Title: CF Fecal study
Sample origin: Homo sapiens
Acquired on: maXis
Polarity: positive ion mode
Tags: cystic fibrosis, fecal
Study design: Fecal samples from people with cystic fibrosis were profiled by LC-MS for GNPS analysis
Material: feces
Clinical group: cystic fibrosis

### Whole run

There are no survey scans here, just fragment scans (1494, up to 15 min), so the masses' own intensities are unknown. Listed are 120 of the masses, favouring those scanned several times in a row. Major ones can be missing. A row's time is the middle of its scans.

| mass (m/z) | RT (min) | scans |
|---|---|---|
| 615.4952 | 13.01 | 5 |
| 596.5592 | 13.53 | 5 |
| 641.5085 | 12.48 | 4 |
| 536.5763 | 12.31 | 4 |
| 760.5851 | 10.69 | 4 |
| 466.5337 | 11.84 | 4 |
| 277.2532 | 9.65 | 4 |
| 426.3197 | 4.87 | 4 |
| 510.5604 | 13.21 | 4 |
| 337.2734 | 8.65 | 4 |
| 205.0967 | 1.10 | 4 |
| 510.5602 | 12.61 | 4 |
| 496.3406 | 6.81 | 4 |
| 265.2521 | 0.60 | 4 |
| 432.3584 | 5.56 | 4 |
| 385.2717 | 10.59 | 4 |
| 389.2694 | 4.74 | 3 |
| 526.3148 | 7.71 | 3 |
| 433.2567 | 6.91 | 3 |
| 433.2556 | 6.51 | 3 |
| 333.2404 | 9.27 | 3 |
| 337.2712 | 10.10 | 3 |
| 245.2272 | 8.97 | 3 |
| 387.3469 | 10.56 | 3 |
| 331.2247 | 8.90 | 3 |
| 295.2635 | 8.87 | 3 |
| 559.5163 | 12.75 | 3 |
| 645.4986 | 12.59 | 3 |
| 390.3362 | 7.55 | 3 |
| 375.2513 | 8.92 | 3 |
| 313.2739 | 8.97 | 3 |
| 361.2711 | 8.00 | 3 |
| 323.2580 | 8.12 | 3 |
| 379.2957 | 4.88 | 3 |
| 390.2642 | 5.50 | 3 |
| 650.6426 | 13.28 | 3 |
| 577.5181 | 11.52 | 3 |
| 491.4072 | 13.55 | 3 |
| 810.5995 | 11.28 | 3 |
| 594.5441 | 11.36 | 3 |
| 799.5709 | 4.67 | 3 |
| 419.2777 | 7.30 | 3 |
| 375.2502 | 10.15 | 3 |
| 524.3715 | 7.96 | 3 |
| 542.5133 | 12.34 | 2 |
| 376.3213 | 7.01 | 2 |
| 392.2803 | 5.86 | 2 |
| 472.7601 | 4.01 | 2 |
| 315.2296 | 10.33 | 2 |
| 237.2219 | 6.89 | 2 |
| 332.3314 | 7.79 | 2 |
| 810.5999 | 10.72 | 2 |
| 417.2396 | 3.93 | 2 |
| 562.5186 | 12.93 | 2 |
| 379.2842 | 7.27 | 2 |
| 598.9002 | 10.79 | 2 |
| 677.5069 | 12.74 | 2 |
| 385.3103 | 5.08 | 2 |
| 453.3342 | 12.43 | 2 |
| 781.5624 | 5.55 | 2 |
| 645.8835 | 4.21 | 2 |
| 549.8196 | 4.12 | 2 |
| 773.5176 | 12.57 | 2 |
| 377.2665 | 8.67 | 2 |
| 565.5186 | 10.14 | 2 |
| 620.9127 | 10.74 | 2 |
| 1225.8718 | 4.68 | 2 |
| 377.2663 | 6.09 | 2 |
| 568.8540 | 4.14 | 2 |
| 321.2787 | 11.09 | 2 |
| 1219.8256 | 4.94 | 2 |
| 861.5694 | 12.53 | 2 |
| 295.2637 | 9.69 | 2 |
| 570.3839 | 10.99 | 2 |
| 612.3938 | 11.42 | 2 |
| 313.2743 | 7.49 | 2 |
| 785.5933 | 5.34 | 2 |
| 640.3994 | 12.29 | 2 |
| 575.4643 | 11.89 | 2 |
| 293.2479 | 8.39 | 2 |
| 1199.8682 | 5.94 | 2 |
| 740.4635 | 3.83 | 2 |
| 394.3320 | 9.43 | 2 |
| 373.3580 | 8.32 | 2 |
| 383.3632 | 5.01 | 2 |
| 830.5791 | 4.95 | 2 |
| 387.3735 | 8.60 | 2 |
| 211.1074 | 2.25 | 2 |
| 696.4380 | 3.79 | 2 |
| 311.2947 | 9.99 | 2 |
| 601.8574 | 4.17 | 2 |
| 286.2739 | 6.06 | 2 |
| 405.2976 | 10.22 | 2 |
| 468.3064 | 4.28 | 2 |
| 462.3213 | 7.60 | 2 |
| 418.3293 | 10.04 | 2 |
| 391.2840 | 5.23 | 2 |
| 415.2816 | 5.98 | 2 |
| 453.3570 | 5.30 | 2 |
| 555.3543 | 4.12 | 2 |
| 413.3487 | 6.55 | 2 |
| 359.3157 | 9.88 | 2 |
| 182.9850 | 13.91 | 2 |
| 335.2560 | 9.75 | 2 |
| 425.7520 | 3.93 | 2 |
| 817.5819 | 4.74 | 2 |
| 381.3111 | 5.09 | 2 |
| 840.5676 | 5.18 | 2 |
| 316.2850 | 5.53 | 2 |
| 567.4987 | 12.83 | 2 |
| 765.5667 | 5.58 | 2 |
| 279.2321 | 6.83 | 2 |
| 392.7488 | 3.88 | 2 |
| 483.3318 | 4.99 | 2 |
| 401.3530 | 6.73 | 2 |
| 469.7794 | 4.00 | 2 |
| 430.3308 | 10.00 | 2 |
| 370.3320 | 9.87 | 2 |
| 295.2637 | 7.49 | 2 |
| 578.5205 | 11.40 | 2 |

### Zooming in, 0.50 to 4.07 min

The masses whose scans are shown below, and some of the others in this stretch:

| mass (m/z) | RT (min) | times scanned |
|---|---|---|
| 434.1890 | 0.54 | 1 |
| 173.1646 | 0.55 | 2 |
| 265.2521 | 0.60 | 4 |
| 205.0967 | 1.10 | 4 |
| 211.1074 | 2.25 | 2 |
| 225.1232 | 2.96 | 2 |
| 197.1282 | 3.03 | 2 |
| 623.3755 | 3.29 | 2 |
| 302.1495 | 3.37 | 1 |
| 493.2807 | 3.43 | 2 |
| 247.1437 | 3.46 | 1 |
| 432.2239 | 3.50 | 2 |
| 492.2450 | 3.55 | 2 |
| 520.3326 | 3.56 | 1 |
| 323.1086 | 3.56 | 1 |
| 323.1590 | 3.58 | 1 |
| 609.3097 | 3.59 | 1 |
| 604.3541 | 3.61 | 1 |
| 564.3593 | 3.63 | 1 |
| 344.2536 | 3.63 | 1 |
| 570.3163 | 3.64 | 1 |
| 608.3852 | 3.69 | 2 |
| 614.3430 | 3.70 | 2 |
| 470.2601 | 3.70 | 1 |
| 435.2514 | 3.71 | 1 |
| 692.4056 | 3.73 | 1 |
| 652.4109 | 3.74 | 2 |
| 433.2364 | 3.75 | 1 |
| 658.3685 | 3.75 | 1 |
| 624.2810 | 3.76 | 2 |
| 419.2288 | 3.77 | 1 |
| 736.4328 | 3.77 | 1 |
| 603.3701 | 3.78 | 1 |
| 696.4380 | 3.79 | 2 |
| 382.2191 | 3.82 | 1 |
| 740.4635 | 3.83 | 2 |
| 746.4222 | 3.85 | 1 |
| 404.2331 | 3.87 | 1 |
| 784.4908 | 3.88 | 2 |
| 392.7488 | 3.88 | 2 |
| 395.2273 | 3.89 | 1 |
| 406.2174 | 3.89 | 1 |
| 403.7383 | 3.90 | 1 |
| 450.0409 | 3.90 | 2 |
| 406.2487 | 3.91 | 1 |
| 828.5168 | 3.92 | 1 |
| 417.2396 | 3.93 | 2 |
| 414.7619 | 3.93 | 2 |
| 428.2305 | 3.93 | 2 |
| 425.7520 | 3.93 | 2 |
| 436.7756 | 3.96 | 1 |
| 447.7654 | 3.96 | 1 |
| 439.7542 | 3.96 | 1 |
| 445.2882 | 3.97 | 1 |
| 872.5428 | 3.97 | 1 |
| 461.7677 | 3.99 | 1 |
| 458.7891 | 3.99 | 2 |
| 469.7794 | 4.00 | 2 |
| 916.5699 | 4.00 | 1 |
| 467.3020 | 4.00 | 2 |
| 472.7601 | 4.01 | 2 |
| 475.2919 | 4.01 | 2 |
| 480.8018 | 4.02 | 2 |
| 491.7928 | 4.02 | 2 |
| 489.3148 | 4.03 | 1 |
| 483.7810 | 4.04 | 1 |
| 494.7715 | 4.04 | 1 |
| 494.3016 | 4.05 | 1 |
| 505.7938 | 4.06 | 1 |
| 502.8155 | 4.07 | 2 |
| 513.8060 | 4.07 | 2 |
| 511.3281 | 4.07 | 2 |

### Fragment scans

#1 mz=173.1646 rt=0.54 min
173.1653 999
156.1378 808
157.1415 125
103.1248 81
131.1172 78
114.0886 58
Likely formula C9H20N2O ([M+H]+, ion C9H21N2O+). Estimated probability 0.92.
Peaks:
- 173.1653 C9H21N2O+ precursor
- 156.1378 C9H18NO+
- 131.1172 C6H15N2O+

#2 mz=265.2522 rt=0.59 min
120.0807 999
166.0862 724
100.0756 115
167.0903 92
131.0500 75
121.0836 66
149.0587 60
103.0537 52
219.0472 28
Unknown.

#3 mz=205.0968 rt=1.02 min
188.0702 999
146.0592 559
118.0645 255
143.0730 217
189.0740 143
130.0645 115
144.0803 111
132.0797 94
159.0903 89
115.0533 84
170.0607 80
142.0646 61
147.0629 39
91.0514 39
Putatively Tryptophan (C11H12N2O2, [M+H]+): O=C(O)C(N)Cc1c[nH]c2ccccc12.
Peaks:
- 188.0702 C11H10NO2+
- 170.0607 C11H8NO+
- 146.0592 C9H8NO+
- 144.0803 C10H10N+
- 143.0730 C10H9N+•
- 142.0646 C10H8N+
- 132.0797 C9H10N+
- 130.0645 C9H8N+ indolylmethyl (quinolinium)
- 118.0645 C8H8N+
- 115.0533 C9H7+

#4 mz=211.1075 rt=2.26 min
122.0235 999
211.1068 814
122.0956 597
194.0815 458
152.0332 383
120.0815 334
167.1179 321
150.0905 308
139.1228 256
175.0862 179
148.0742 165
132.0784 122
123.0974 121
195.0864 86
Likely formula C10H14N2O3 ([M+H]+, ion C10H15N2O3+). Estimated probability 0.72.
Peaks:
- 211.1068 C10H15N2O3+ precursor
- 194.0815 C10H12NO3+
- 175.0862 C10H11N2O+
- 167.1179 C9H15N2O+
- 152.0332 C7H6NO3+
- 150.0905 C9H12NO+
- 139.1228 C8H15N2+
- 122.0956 C8H12N+
- 122.0235 C6H4NO2+
- 120.0815 C8H10N+
Chance of each structure for C10H14N2O3 [M+H]+:
- NCCCCn1c(C=O)ccc1C(=O)O (in silico) (17%)
- other (83%)

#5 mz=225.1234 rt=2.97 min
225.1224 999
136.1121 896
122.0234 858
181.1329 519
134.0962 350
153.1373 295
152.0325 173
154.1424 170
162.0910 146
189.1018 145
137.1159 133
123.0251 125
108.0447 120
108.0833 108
Likely formula C11H16N2O3 ([M+H]+, ion C11H17N2O3+). Estimated probability 0.89.
Peaks:
- 225.1224 C11H17N2O3+ precursor
- 189.1018 C11H13N2O+
- 181.1329 C10H17N2O+
- 162.0910 C10H12NO+
- 153.1373 C9H17N2+
- 136.1121 C9H14N+
- 134.0962 C9H12N+
- 122.0234 C6H4NO2+
- 108.0447 C6H6NO+
Chance of each structure for C11H16N2O3 [M+H]+:
- NCCCCCn1c(C=O)ccc1C(=O)O (in silico) (12%)
- other (88%)

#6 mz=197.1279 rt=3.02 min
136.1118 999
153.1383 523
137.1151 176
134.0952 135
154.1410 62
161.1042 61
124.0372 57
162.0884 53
Composition C10H17N2O2+; not identified further. Estimated probability 0.99.
Peaks:
- 153.1383 C9H17N2+
- 136.1118 C9H14N+
- 134.0952 C9H12N+

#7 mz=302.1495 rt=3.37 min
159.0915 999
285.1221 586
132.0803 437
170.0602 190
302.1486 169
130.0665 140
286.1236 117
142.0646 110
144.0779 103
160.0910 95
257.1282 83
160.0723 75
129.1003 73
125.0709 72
[M+H]+ of C16H19N3O3. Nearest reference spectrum trp-pro, NC(Cc1c[nH]c2ccccc12)C(=O)N1CCCC1C(=O)O; the fit is partial, so an isomer is as likely.
Peaks:
- 302.1486 C16H20N3O3+ precursor
- 285.1221 C16H17N2O3+
- 257.1282 C15H17N2O2+
- 170.0602 C11H8NO+
- 159.0915 C10H11N2+
- 132.0803 C9H10N+

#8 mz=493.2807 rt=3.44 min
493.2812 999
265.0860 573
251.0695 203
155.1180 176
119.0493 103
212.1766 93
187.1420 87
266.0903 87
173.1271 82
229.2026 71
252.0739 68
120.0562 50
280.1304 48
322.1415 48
Likely formula C28H36N4O4 ([M+H]+, ion C28H37N4O4+). Estimated probability 0.88.
Peaks:
- 493.2812 C28H37N4O4+ precursor
- 280.1304 C13H18N3O4+
- 265.0860 C17H13O3+
- 251.0695 C16H11O3+
- 229.2026 C11H25N4O+
- 173.1271 C8H17N2O2+
- 155.1180 C8H15N2O+
- 120.0562 C6H6N3+
- 119.0493 C8H7O+
Chance of each structure for C28H36N4O4 [M+H]+:
- O=C1C2c3cc(ccc3OC2c2ccc(O)cc2)C2CC(O)=NCCCN1CCCCNCCCN2 (27%)
- O=C1CC2NCCCNCCCCN(CCCN1)C(=O)C=Cc1ccc(O)c(c1)Oc1ccc2cc1 (15%)
- O=C1CC2NCCCNCCCCN(CCCN1)C(=O)C1c3c(cccc32)OC1c1ccc(O)cc1 (14%)
- other (44%)

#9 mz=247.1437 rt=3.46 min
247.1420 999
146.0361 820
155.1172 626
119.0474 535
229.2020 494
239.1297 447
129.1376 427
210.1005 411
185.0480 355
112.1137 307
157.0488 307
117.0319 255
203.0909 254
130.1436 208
No confident match or formula.

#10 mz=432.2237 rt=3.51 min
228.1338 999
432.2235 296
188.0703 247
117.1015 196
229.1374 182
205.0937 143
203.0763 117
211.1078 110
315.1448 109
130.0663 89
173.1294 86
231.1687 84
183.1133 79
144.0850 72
[M+H]+ of C21H29N5O5; probably CC(C)C(N)C(=O)NC(CCC(N)=O)C(=O)NC(Cc1c[nH]c2ccccc12)C(=O)O or a near isomer. Estimated probability 0.71.
Peaks:
- 432.2235 C21H30N5O5+ precursor
- 315.1448 C16H19N4O3+
- 228.1338 C10H18N3O3+
- 211.1078 C10H15N2O3+
- 205.0937 C6H13N4O4+
- 203.0763 C6H11N4O4+
- 188.0703 C11H10NO2+
- 183.1133 C9H15N2O2+
- 173.1294 C8H17N2O2+
- 117.1015 C5H13N2O+

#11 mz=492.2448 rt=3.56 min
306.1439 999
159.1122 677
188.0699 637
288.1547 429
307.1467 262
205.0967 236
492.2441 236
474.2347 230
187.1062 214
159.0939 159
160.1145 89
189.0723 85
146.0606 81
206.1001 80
Likely formula C23H33N5O7 ([M+H]+, ion C23H34N5O7+). Estimated probability 0.99.
Peaks:
- 492.2441 C23H34N5O7+ precursor
- 474.2347 C23H32N5O6+
- 306.1439 C15H20N3O4+
- 288.1547 C12H22N3O5+
- 205.0967 C11H13N2O2+
- 188.0699 C11H10NO2+
- 159.1122 C7H15N2O2+
- 146.0606 C9H8NO+
Chance of each structure for C23H33N5O7 [M+H]+:
- CC(C)C(NC(=O)C(N)CO)C(=O)NC(C(=O)NC(Cc1c[nH]c2ccccc12)C(=O)O)C(C)O (in silico) (18%)
- other (82%)

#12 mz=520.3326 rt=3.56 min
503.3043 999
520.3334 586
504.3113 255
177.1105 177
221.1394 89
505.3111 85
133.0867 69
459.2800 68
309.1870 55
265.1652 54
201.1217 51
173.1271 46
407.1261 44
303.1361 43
Best ion formula, uncertain: C22H50NO12+. Another ion of the same compound would help confirm this. Estimated probability 0.85.
Peaks:
- 520.3334 C22H50NO12+ precursor
- 503.3043 C22H47O12+
- 459.2800 C20H43O11+
- 265.1652 C12H25O6+
- 221.1394 C10H21O5+
- 133.0867 C6H13O3+

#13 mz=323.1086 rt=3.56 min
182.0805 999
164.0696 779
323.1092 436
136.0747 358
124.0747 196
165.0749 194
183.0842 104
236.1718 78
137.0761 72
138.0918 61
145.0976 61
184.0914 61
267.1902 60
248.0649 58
By mass alone: 138.0918 C8H12NO+. Tentative formulas, best first: C11H19N2O9+, score 0.48.

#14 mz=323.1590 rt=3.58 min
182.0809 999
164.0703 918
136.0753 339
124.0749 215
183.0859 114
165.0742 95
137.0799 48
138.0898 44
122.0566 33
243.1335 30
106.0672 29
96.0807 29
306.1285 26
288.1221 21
Best ion formula, uncertain: C16H23N2O5+. Estimated probability 0.51.
Peaks:
- 182.0809 C9H12NO3+
- 164.0703 C9H10NO2+
- 136.0753 C8H10NO+
- 124.0749 C7H10NO+

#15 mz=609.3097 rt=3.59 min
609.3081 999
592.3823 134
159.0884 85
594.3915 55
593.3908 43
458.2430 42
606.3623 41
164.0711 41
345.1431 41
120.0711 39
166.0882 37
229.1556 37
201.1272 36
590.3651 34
Composition C26H50NaO14+; not identified further. Another ion of the same compound would help confirm this.

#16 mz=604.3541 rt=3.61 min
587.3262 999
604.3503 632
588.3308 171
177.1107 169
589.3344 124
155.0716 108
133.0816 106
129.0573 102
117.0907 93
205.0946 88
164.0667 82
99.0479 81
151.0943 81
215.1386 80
Likely formula C26H50O14 ([M+NH4]+, ion C26H54NO14+). Estimated probability 0.83.
Peaks:
- 604.3503 C26H54NO14+ precursor
- 587.3262 C26H51O14+
- 177.1107 C8H17O4+
- 117.0907 C6H13O2+
Chance of each structure for C26H50O14 [M+NH4]+:
- OCCOCCOCCOCCOCCOC1COC2C(OCCOCCOCCOCCOCCO)COC12 (in silico) (10%)
- O=C(CCCCC(=O)OCCOCCOCCOCCOCCO)OCCOCCOCCOCCOCCO (in silico) (4%)
- other (86%)

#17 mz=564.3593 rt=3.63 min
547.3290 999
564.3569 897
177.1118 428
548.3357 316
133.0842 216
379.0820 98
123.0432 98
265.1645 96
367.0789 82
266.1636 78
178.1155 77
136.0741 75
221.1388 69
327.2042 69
Best ion formula, uncertain: C24H54NO13+. Another ion of the same compound would help confirm this. Estimated probability 0.85.
Peaks:
- 564.3569 C24H54NO13+ precursor
- 547.3290 C24H51O13+
- 265.1645 C12H25O6+
- 221.1388 C10H21O5+
- 177.1118 C8H17O4+
- 123.0432 C7H7O2+

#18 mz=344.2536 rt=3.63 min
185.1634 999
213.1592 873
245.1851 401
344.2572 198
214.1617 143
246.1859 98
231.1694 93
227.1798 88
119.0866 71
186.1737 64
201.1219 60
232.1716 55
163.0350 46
[M+H]+ of C17H33N3O4; a weak lead is Ile-Val-Leu, CCC(C)C(N)C(=O)NC(C(=O)NC(CC(C)C)C(=O)O)C(C)C or something close to it. Estimated probability 0.50.
Peaks:
- 344.2572 C17H34N3O4+ precursor
- 245.1851 C12H25N2O3+
- 231.1694 C11H23N2O3+
- 213.1592 C11H21N2O2+
- 201.1219 C9H17N2O3+
- 185.1634 C10H21N2O+

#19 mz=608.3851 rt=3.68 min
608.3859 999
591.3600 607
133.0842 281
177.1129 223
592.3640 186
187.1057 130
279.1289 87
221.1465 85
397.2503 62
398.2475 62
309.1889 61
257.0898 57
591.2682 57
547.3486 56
Likely HO-PEG13-OH, OCCOCCOCCOCCOCCOCCOCCOCCOCCOCCOCCOCCOCCO (C26H54O14, [M+NH4]+). A better scan would help confirm this. Estimated probability 0.79.
Peaks:
- 608.3859 C26H58NO14+ precursor
- 591.3600 C26H55O14+
- 309.1889 C14H29O7+
- 177.1129 C8H17O4+
Chance of each structure for C26H54O14 [M+NH4]+:
- HO-PEG13-OH, OCCOCCOCCOCCOCCOCCOCCOCCOCCOCCOCCOCCOCCO (79%)
- other (21%)

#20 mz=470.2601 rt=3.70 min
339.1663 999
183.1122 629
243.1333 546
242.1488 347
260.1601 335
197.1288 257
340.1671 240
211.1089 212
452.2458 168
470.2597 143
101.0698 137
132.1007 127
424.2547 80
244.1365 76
Likely formula C21H35N5O7 ([M+H]+, ion C21H36N5O7+). Estimated probability 0.96.
Peaks:
- 470.2597 C21H36N5O7+ precursor
- 424.2547 C20H34N5O5+
- 339.1663 C15H23N4O5+
- 260.1601 C11H22N3O4+
- 243.1333 C11H19N2O4+
- 242.1488 C11H20N3O3+
- 211.1089 C10H15N2O3+
- 197.1288 C10H17N2O2+
- 183.1122 C9H15N2O2+
- 101.0698 C4H9N2O+
Chance of each structure for C21H35N5O7 [M+H]+:
- CC(C)CC(NC(=O)C(CCC(N)=O)NC(=O)C(NC(=O)C1CCC(=O)N1)C(C)C)C(=O)O (in silico) (12%)
- CCC(C)C(NC(=O)C(CCC(N)=O)NC(=O)C(NC(=O)C1CCC(=O)N1)C(C)C)C(=O)O (in silico) (7%)
- other (81%)

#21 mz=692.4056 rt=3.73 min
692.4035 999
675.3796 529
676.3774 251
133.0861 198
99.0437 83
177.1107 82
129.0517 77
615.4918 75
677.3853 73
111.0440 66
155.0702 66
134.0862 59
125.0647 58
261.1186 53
Composition C30H62NO16+; not identified further. Estimated probability 0.95.
Peaks:
- 692.4035 C30H62NO16+ precursor
- 676.3774 C29H58NO16+
- 675.3796 C30H59O16+
- 177.1107 C8H17O4+
- 155.0702 C8H11O3+
- 133.0861 C6H13O3+
- 111.0440 C6H7O2+
- 99.0437 C5H7O2+

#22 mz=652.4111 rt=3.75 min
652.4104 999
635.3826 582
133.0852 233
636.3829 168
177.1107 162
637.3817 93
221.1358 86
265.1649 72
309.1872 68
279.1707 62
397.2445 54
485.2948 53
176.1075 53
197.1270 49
Composition C28H62NO15+; not identified further. Estimated probability 0.98. Class: Organooxygen compounds.
Peaks:
- 652.4104 C28H62NO15+ precursor
- 636.3829 C27H58NO15+
- 635.3826 C28H59O15+
- 265.1649 C12H25O6+
- 177.1107 C8H17O4+
- 176.1075 C11H14NO+
- 133.0852 C6H13O3+

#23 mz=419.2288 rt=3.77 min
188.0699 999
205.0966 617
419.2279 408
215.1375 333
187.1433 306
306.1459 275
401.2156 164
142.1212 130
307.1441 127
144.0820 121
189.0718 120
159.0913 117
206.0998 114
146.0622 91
Likely formula C21H30N4O5 ([M+H]+, ion C21H31N4O5+). Estimated probability 0.99.
Peaks:
- 419.2279 C21H31N4O5+ precursor
- 401.2156 C21H29N4O4+
- 307.1441 C19H19N2O2+
- 215.1375 C10H19N2O3+
- 205.0966 C11H13N2O2+
- 188.0699 C11H10NO2+
- 187.1433 C9H19N2O2+
- 159.0913 C10H11N2+
Chance of each structure for C21H30N4O5 [M+H]+:
- CCC(C)C(N)C(=O)NC(C(=O)NC(Cc1c[nH]c2ccccc12)C(=O)O)C(C)O (7%)
- CC(C)CC(N)C(=O)NC(C(=O)NC(Cc1c[nH]c2ccccc12)C(=O)O)C(C)O (4%)
- other (89%)

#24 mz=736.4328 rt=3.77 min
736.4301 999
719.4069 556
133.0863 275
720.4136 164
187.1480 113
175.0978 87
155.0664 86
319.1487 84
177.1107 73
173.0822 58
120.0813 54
Precursor loses NH3 to 719.4069. By mass alone: 133.0863 C6H13O3+, 120.0813 C8H10N+. Possible markers: 133.0863 (polyethylene glycol unit). Tentative formulas, best first: C45H58N3O6+, score 0.19; C38H62N3O11+, score 0.10.

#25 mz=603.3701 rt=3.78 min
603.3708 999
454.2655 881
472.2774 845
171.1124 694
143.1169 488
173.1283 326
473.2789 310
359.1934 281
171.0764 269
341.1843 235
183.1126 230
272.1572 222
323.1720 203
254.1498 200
Likely formula C27H50N6O9 ([M+H]+, ion C27H51N6O9+). Estimated probability 0.88.
Peaks:
- 603.3708 C27H51N6O9+ precursor
- 454.2655 C21H36N5O6+
- 341.1843 C17H27NO6+•
- 323.1720 C15H23N4O4+
- 272.1572 C7H22N5O6+
- 254.1498 C12H20N3O3+
- 183.1126 C9H15N2O2+
- 173.1283 C8H17N2O2+
- 171.1124 C8H15N2O2+
- 171.0764 C7H11N2O3+
- 143.1169 C7H15N2O+

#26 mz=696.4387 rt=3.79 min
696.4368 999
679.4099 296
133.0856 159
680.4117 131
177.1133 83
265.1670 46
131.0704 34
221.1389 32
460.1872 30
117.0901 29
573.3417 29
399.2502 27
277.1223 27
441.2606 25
Composition C30H66NO16+; not identified further. Estimated probability 0.98. Class: Organooxygen compounds.
Peaks:
- 696.4368 C30H66NO16+ precursor
- 679.4099 C30H63O16+
- 277.1223 C19H17O2+
- 265.1670 C15H23NO3+•
- 221.1389 C10H21O5+
- 177.1133 C11H15NO+•
- 133.0856 C6H13O3+
- 131.0704 C6H11O3+
- 117.0901 C6H13O2+

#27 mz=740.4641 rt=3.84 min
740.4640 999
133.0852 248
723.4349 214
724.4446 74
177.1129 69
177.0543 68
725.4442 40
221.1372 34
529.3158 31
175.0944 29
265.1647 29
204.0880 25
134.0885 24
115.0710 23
[M+NH4]+ of C32H66O17; best candidate, uncertain: HO-PEG16-OH, OCCOCCOCCOCCOCCOCCOCCOCCOCCOCCOCCOCCOCCOCCOCCOCCO. Estimated probability 0.52.
Peaks:
- 740.4640 C32H70NO17+ precursor
- 723.4349 C32H67O17+
- 265.1647 C12H25O6+
- 221.1372 C10H21O5+
- 177.1129 C8H17O4+
- 177.0543 C10H9O3+
- 133.0852 C6H13O3+
Chance of each structure for C32H66O17 [M+NH4]+:
- HO-PEG16-OH, OCCOCCOCCOCCOCCOCCOCCOCCOCCOCCOCCOCCOCCOCCOCCOCCO (52%)
- other (48%)

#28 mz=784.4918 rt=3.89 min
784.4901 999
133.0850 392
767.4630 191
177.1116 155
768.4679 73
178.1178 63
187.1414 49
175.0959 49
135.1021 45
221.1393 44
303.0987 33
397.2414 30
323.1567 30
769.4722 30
[M+NH4]+ of C34H70O18; best candidate, uncertain: HO-PEG17-OH, OCCOCCOCCOCCOCCOCCOCCOCCOCCOCCOCCOCCOCCOCCOCCOCCOCCO. Estimated probability 0.51.
Peaks:
- 784.4901 C34H74NO18+ precursor
- 767.4630 C34H71O18+
- 397.2414 C18H37O9+
- 221.1393 C10H21O5+
- 177.1116 C8H17O4+
- 175.0959 C8H15O4+
- 135.1021 C6H15O3+
- 133.0850 C6H13O3+
Chance of each structure for C34H70O18 [M+NH4]+:
- HO-PEG17-OH, OCCOCCOCCOCCOCCOCCOCCOCCOCCOCCOCCOCCOCCOCCOCCOCCOCCO (51%)
- other (49%)

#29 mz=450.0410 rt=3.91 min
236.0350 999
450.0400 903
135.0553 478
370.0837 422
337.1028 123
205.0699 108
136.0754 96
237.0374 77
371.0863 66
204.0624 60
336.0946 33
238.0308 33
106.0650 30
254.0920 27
[M+H]+ of C16H14F3N3O5S2; a weak lead is Cc1c(OCC(F)(F)F)ccnc1CSc1nc2ccc(OS(=O)(=O)O)cc2[nH]1 or something close to it. Estimated probability 0.52.
Peaks:
- 450.0400 C16H15F3N3O5S2+ precursor
- 370.0837 C16H15F3N3O2S+
- 337.1028 C16H14F3N3O2+•
- 136.0754 C8H10NO+
Chance of each structure for C16H14F3N3O5S2 [M+H]+:
- Cc1c(OCC(F)(F)F)ccnc1CSc1nc2ccc(OS(=O)(=O)O)cc2[nH]1 (39%)
- Cc1c(OCC(F)(F)F)ccnc1CSc1nc2c(OS(=O)(=O)O)cccc2[nH]1 (29%)
- other (32%)

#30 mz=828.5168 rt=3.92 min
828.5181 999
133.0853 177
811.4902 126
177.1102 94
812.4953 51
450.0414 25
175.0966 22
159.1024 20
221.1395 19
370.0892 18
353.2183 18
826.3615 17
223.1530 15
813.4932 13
[M+NH4]+ of C36H74O19; best candidate, uncertain: OCCOCCOCCOCCOCCOCCOCCOCCOCCOCCOCCOCCOCCOCCOCCOCCOCCOCCO. A better scan would help confirm this. Estimated probability 0.60.
Peaks:
- 828.5181 C36H78NO19+ precursor
- 811.4902 C36H75O19+
- 353.2183 C16H33O8+
- 223.1530 C10H23O5+
- 221.1395 C10H21O5+
- 175.0966 C8H15O4+
- 159.1024 C8H15O3+
- 133.0853 C6H13O3+
Chance of each structure for C36H74O19 [M+NH4]+:
- OCCOCCOCCOCCOCCOCCOCCOCCOCCOCCOCCOCCOCCOCCOCCOCCOCCOCCO (60%)
- other (40%)

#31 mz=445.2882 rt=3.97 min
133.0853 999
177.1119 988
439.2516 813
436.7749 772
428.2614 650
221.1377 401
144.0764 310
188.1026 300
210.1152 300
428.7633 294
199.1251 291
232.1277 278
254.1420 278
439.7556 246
Precursor loses NH3 to 428.2614.

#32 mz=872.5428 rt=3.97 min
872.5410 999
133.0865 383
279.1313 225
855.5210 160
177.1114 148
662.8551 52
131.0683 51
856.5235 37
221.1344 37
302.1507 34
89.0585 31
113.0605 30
Composition C38H82NO20+; not identified further. A better scan would help confirm this. Estimated probability 0.95.
Peaks:
- 872.5410 C38H82NO20+ precursor
- 177.1114 C8H17O4+
- 133.0865 C6H13O3+
- 113.0605 C6H9O2+
- 89.0585 C4H9O2+

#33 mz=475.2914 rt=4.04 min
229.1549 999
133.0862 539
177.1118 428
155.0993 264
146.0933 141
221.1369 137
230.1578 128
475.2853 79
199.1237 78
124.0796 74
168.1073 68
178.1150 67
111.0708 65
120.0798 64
Likely formula C25H38N4O5 ([M+H]+, ion C25H39N4O5+). Estimated probability 0.95.
Peaks:
- 475.2853 C25H39N4O5+ precursor
- 229.1549 C11H21N2O3+
- 199.1237 C13H15N2+
- 120.0798 C8H10N+
Chance of each structure for C25H38N4O5 [M+H]+:
- CCC(C)C(NC(=O)C1CCCN1C(=O)C(Cc1ccccc1)NC(=O)C(N)C(C)C)C(=O)O (in silico) (8%)
- CC(C)CC(NC(=O)C1CCCN1C(=O)C(Cc1ccccc1)NC(=O)C(N)C(C)C)C(=O)O (in silico) (4%)
- other (88%)

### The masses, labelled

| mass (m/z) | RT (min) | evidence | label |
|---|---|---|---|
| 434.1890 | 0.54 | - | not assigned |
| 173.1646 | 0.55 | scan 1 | probably C9H20N2O [M+H]+ |
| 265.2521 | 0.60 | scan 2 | not assigned |
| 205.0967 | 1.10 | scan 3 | putatively Tryptophan, C11H12N2O2 [M+H]+ |
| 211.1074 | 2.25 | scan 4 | probably C10H14N2O3 [M+H]+ |
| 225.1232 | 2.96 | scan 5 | probably C11H16N2O3 [M+H]+ |
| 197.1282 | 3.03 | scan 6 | C10H17N2O2+ |
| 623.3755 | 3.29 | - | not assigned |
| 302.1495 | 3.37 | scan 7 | tentatively trp-pro or an isomer, C16H19N3O3 [M+H]+ |
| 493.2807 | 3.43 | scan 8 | probably C28H36N4O4 [M+H]+ |
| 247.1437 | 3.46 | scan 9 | not assigned |
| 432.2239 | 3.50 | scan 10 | likely CC(C)C(N)C(=O)NC(CCC(N)=O)C(=O)NC(Cc1c[nH]c2ccccc12)C(=O)O or an isomer, C21H29N5O5 [M+H]+ |
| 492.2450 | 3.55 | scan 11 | probably C23H33N5O7 [M+H]+ |
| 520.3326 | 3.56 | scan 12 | tentatively C22H50NO12+, in a PEG-type series, so probably a contaminant |
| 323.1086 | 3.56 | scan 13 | not assigned |
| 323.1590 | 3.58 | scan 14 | tentatively C16H23N2O5+ |
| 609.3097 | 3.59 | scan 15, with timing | probably [M+Na]+ of the molecule that gives 604.3541 (C26H50O14) |
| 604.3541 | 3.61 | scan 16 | probably C26H50O14 [M+NH4]+ |
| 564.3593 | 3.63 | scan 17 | tentatively C24H54NO13+, in a PEG-type series, so probably a contaminant |
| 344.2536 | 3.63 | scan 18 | tentatively Ile-Val-Leu or an isomer, C17H33N3O4 [M+H]+ |
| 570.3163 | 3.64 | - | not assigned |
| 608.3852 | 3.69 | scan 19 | likely HO-PEG13-OH, C26H54O14 [M+NH4]+, usually a lab contaminant |
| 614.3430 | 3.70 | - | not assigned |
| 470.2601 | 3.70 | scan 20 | probably C21H35N5O7 [M+H]+ |
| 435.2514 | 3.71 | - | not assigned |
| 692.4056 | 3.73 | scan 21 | C30H62NO16+ |
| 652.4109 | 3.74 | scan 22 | C28H62NO15+, in a PEG-type series, so probably a contaminant |
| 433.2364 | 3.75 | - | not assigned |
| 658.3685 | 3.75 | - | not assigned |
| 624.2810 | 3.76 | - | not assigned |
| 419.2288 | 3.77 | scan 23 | probably C21H30N4O5 [M+H]+ |
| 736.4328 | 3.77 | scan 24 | not assigned |
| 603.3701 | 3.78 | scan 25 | probably C27H50N6O9 [M+H]+ |
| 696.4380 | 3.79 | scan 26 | C30H66NO16+, in a PEG-type series, so probably a contaminant |
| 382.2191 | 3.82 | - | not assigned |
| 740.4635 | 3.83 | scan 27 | tentatively HO-PEG16-OH, C32H66O17 [M+NH4]+, usually a lab contaminant |
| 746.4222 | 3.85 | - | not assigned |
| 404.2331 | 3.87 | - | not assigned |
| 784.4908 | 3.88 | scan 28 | tentatively HO-PEG17-OH, C34H70O18 [M+NH4]+, usually a lab contaminant |
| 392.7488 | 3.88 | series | probably an ethoxylated polymer, one of a series with steps of C2H4O |
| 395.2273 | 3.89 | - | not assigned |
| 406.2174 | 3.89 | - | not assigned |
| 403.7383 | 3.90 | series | probably an ethoxylated polymer, one of a series with steps of C2H4O |
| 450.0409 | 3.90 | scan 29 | tentatively Cc1c(OCC(F)(F)F)ccnc1CSc1nc2ccc(OS(=O)(=O)O)cc2[nH]1 or an isomer, C16H14F3N3O5S2 [M+H]+ |
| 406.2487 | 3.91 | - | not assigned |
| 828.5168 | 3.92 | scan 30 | tentatively OCCOCCOCCOCCOCCOCCOCCOCCOCCOCCOCCOCCOCCOCCOCCOCCOCCOCCO, C36H74O19 [M+NH4]+, usually a lab contaminant |
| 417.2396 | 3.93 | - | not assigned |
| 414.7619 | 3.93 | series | probably an ethoxylated polymer, one of a series with steps of C2H4O |
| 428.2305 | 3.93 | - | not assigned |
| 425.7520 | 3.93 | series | probably an ethoxylated polymer, one of a series with steps of C2H4O |
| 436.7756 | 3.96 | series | probably an ethoxylated polymer, one of a series with steps of C2H4O |
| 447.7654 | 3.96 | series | probably an ethoxylated polymer, one of a series with steps of C2H4O |
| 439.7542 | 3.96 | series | probably an ethoxylated polymer, one of a series with steps of C2H4O |
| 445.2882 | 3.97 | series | probably an ethoxylated polymer, one of a series with steps of C2H4O |
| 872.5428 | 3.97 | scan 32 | probably C38H82NO20+, in a PEG-type series, so probably a contaminant |
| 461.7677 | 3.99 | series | probably an ethoxylated polymer, one of a series with steps of C2H4O |
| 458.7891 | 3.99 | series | probably an ethoxylated polymer, one of a series with steps of C2H4O |
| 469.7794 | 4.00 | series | probably an ethoxylated polymer, one of a series with steps of C2H4O |
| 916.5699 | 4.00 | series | probably an ethoxylated polymer, one of a series with steps of C2H4O |
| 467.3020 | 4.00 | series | probably an ethoxylated polymer, one of a series with steps of C2H4O |
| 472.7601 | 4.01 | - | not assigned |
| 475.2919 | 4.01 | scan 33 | probably C25H38N4O5 [M+H]+ |
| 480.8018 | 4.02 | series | probably an ethoxylated polymer, one of a series with steps of C2H4O |
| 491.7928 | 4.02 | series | probably an ethoxylated polymer, one of a series with steps of C2H4O |
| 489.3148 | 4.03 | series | probably an ethoxylated polymer, one of a series with steps of C2H4O |
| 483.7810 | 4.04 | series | probably an ethoxylated polymer, one of a series with steps of C2H4O |
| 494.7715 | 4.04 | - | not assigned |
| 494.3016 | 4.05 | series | probably an ethoxylated polymer, one of a series with steps of C2H4O |
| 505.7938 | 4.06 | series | probably an ethoxylated polymer, one of a series with steps of C2H4O |
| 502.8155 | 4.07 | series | probably an ethoxylated polymer, one of a series with steps of C2H4O |
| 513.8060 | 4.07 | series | probably an ethoxylated polymer, one of a series with steps of C2H4O |
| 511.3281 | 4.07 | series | probably an ethoxylated polymer, one of a series with steps of C2H4O |

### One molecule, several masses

- At 3.61 min, 2 masses probably come from one molecule, C26H50O14: 604.3541 [M+NH4]+ and 609.3097 [M+Na]+.